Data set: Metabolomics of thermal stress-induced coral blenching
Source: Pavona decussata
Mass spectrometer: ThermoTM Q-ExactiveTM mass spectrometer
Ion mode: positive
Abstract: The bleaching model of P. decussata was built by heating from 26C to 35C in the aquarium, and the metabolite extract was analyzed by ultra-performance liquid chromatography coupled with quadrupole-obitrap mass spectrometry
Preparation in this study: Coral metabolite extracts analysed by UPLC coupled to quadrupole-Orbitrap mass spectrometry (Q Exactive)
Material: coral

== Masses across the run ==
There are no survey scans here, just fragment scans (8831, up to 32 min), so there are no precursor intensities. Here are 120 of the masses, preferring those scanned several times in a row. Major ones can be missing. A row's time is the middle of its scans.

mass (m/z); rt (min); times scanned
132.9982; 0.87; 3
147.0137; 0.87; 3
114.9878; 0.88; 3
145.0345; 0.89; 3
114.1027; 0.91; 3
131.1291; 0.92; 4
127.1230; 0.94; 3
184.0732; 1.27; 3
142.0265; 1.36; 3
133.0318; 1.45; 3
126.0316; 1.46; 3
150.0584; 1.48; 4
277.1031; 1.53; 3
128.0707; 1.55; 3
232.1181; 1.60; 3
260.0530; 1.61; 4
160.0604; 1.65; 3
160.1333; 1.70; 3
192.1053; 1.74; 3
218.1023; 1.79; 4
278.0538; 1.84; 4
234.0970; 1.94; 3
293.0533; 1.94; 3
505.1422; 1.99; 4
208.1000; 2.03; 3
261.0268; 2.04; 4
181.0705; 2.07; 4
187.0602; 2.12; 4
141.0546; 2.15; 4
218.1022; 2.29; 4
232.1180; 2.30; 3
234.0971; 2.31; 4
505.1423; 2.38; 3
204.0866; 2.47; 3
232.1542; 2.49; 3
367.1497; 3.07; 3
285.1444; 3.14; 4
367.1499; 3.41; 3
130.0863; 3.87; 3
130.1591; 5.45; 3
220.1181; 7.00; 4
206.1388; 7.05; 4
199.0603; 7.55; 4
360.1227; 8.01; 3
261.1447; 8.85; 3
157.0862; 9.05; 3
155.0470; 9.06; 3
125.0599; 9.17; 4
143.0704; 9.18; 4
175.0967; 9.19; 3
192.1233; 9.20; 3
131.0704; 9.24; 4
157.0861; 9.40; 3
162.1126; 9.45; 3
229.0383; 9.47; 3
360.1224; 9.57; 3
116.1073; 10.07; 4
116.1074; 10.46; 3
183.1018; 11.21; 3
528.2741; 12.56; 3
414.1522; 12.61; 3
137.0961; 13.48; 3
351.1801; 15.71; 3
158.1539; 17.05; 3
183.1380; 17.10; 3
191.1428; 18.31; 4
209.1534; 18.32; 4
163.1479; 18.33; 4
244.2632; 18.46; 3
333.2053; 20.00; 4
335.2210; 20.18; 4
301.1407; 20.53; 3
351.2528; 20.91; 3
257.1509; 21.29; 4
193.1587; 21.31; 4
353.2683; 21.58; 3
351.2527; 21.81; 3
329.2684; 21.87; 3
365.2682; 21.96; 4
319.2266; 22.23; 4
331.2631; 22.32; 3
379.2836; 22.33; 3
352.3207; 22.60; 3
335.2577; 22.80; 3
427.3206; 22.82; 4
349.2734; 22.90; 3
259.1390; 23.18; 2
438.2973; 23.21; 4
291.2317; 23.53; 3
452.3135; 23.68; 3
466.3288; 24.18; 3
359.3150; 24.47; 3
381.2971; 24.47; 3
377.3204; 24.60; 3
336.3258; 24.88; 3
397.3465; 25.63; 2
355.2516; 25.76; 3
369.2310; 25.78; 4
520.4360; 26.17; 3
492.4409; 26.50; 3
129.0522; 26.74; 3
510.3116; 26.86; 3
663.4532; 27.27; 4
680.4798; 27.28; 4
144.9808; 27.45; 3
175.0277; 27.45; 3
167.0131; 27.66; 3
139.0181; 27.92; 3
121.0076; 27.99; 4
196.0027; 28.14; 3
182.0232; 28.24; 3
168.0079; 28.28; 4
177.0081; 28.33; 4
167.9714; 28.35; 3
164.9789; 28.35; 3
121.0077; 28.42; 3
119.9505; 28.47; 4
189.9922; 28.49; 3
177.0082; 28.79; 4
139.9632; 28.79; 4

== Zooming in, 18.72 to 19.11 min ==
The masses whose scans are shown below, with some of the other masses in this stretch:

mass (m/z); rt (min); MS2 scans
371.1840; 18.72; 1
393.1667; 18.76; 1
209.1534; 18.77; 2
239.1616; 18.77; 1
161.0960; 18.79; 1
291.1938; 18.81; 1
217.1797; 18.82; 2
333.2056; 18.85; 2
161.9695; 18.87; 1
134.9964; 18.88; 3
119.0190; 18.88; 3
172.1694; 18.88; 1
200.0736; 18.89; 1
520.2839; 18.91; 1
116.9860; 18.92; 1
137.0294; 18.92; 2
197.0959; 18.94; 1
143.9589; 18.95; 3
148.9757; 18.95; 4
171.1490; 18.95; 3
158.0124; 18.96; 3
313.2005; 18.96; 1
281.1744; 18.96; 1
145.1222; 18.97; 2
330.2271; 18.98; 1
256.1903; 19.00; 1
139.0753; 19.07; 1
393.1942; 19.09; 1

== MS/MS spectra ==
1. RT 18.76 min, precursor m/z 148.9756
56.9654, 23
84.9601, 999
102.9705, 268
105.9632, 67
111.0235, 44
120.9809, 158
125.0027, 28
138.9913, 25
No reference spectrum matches. No formula scored well. Neutral losses: CO to 120.9809, CH2O2 to 102.9705, CH2O2 + H2O to 84.9601.

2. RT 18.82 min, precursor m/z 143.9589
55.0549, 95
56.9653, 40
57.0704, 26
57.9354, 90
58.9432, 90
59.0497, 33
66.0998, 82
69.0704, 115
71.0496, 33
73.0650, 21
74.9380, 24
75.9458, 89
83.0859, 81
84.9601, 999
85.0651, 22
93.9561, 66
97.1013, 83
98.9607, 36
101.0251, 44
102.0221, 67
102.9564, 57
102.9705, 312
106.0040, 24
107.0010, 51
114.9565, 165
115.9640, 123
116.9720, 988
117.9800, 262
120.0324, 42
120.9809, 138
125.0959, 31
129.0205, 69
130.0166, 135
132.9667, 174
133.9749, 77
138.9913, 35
Likely inorganic or metal-containing ion. Estimated probability 0.80.

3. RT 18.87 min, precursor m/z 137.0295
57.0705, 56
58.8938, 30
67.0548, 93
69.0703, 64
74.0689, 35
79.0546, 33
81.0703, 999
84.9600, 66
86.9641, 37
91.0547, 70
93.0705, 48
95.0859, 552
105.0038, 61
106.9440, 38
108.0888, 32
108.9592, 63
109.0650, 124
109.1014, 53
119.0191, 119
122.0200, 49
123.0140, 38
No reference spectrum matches. No formula scored well. Neutral losses: H2O to 119.0191. Small ions: 91.0547 C7H7+.

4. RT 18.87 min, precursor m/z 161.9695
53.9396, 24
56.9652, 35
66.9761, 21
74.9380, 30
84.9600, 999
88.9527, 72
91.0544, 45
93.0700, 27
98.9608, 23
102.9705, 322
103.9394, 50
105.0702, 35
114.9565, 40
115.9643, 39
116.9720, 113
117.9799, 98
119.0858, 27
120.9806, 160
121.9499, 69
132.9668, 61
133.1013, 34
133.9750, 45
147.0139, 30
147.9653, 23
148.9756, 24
Likely inorganic or metal-containing ion. Estimated probability 0.80.

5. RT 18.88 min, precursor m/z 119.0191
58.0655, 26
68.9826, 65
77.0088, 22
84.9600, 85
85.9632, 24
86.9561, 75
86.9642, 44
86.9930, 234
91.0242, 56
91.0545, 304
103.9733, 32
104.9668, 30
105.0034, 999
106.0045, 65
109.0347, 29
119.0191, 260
Probably not a sample metabolite as such: magnesium adduct ion, MgC2H7O4+. Estimated probability 0.97.

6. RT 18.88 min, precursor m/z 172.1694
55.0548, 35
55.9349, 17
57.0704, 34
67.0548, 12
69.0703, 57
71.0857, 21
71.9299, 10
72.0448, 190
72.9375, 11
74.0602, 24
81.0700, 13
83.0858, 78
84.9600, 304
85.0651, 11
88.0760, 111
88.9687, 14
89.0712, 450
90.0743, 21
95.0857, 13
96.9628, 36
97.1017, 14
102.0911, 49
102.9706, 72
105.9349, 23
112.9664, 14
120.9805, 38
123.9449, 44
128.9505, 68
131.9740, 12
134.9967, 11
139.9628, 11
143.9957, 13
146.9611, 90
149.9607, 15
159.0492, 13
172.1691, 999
Ion C10H22NO+, likely [M+H]+ of C10H21NO; structure open.

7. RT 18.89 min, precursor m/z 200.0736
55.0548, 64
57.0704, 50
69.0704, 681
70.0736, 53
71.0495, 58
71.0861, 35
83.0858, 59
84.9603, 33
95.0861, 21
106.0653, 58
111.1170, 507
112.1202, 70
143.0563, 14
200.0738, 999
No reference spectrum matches. No formula scored well. Small ions: 106.0653 C7H8N+, 83.0858 C6H11+, 71.0861 C5H11+, 71.0495 C4H7O+, 69.0704 C5H9+, 57.0704 C4H9+, 55.0548 C4H7+.

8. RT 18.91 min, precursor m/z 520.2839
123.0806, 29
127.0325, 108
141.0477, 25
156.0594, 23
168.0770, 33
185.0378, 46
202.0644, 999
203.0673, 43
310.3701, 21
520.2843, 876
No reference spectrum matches. Tentative formulas, best first: C27H42N3O5S+ 0.27.

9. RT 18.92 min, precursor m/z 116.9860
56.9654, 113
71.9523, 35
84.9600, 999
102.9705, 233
Likely inorganic or metal-containing ion. Estimated probability 0.80.

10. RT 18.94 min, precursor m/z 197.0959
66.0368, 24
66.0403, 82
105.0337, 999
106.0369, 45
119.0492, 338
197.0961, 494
Ion formula C14H13O+; adduct and structure open. Estimated probability 1.00.
Annotated peaks:
  105.0337: C7H5O+ (loss of C7H8)
  119.0492: C8H7O+ (loss of C6H6)
  197.0961: C14H13O+ precursor

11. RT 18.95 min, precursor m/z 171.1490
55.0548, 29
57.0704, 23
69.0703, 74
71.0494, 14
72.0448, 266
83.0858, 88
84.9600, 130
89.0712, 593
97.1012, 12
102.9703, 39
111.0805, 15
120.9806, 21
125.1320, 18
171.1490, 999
[M+H]+ of C9H18N2O; best candidate, uncertain: 3-Cyclohexyl-1,1-dimethylurea, CN(C)C(=O)NC1CCCCC1. Estimated probability 0.62.
Candidates for C9H18N2O [M+H]+, with the chance of each:
  0.62 3-Cyclohexyl-1,1-dimethylurea, CN(C)C(=O)NC1CCCCC1
  0.38 other
Annotated peaks:
  55.0548: C4H7+ (loss of C5H12N2O)
  69.0703: C5H9+ (loss of C4H10N2O)
  72.0448: C3H6NO+ (loss of C6H13N)
  83.0858: C6H11+ (loss of C3H8N2O)
  89.0712: C3H9N2O+ (loss of C6H10)
  171.1490: C9H19N2O+ precursor

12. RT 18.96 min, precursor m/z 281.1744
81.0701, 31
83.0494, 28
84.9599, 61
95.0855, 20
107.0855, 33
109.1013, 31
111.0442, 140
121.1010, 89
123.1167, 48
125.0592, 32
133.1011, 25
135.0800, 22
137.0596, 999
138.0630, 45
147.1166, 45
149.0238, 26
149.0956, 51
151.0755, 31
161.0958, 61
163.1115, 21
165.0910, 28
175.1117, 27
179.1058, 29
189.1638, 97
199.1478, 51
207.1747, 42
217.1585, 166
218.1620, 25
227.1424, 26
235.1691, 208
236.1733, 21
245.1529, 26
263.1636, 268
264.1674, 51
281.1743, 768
Ion formula C16H25O4+; adduct and structure open. Estimated probability 0.99.
Annotated peaks:
  111.0442: C6H7O2+ (loss of C10H18O2)
  121.1010: C9H13+ (loss of C7H12O4)
  123.1167: C9H15+ (loss of C7H10O4)
  137.0596: C8H9O2+ (loss of C8H16O2)
  147.1166: C11H15+ (loss of C5H10O4)
  149.0956: C10H13O+ (loss of C6H12O3)
  161.0958: C11H13O+ (loss of C5H12O3)
  189.1638: C14H21+ (loss of C2H4O4)
  199.1478: C15H19+
  207.1747: C14H23O+ (loss of C2H2O3)
  217.1585: C15H21O+ (loss of CH2O2 + H2O)
  235.1691: C15H23O2+ (loss of CH2O2)
  263.1636: C16H23O3+ (loss of H2O)
  281.1743: C16H25O4+ precursor

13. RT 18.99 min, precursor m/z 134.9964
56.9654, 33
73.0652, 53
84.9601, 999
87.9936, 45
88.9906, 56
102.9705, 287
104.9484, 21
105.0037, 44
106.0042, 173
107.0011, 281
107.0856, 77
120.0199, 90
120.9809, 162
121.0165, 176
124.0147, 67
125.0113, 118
Likely metal adduct ion. Estimated probability 0.83.

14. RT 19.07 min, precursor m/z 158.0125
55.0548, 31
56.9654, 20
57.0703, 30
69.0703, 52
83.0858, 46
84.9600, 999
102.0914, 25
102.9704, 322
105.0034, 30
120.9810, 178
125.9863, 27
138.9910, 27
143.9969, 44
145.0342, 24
Probably not a sample metabolite as such: calcium adduct ion, CaC4H8NO3+. Estimated probability 0.67.

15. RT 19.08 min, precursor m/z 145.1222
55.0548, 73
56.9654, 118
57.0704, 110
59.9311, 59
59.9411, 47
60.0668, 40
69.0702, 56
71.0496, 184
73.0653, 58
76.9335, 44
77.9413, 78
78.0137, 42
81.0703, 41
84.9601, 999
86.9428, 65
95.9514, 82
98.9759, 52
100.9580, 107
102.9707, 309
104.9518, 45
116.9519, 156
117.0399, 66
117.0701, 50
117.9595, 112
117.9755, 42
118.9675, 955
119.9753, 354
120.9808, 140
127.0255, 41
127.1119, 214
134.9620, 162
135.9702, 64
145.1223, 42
Ion C8H17O2+, likely [M+H]+ of C8H16O2; structure open. Some main peaks are unassigned, so the spectrum may be mixed.

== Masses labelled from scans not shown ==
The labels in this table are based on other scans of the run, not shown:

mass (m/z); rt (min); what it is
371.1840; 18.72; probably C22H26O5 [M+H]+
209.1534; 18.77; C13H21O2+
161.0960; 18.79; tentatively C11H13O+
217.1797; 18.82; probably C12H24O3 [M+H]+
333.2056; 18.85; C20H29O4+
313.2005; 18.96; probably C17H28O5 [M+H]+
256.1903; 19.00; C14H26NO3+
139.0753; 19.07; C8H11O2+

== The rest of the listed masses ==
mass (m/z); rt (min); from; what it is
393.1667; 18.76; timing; probably [M+Na]+ of the molecule that gives 371.1840 (C22H26O5)
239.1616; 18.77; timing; probably [M+Na]+ of the molecule that gives 217.1797 (C12H24O3)
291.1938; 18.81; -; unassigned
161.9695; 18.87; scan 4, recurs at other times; probably an inorganic or metal-containing ion (perhaps background, or a peak's tail)
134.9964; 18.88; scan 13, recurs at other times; probably a metal adduct ion (perhaps background, or a peak's tail)
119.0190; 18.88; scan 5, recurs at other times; probably a magnesium adduct ion (perhaps background, or a peak's tail)
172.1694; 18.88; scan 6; probably C10H21NO [M+H]+
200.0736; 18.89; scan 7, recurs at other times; unassigned (perhaps background, or a peak's tail)
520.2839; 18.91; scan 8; unassigned
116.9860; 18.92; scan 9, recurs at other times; probably an inorganic or metal-containing ion (perhaps background, or a peak's tail)
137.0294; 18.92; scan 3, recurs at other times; unassigned (perhaps background, or a peak's tail)
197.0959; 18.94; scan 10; C14H13O+
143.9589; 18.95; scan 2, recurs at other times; probably an inorganic or metal-containing ion (perhaps background, or a peak's tail)
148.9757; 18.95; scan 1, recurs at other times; unassigned (perhaps background, or a peak's tail)
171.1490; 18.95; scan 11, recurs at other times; tentatively 3-Cyclohexyl-1,1-dimethylurea, C9H18N2O [M+H]+ (perhaps background, or a peak's tail)
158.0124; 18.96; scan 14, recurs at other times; probably a calcium adduct ion (perhaps background, or a peak's tail)
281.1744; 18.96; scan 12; C16H25O4+
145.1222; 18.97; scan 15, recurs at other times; probably C8H16O2 [M+H]+ (the spectrum may be mixed) (perhaps background, or a peak's tail)
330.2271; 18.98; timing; probably [M+NH4]+ of the molecule that gives 313.2005 (C17H28O5)
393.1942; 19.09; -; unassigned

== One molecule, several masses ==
- At 18.72 min, 2 masses probably come from one molecule, C22H26O5: 371.1840 [M+H]+ and 393.1667 [M+Na]+.
- At 18.82 min, 2 masses probably come from one molecule, C12H24O3: 217.1797 [M+H]+ and 239.1616 [M+Na]+.
- At 18.96 min, 2 masses probably come from one molecule, C17H28O5: 313.2005 [M+H]+ and 330.2271 [M+NH4]+.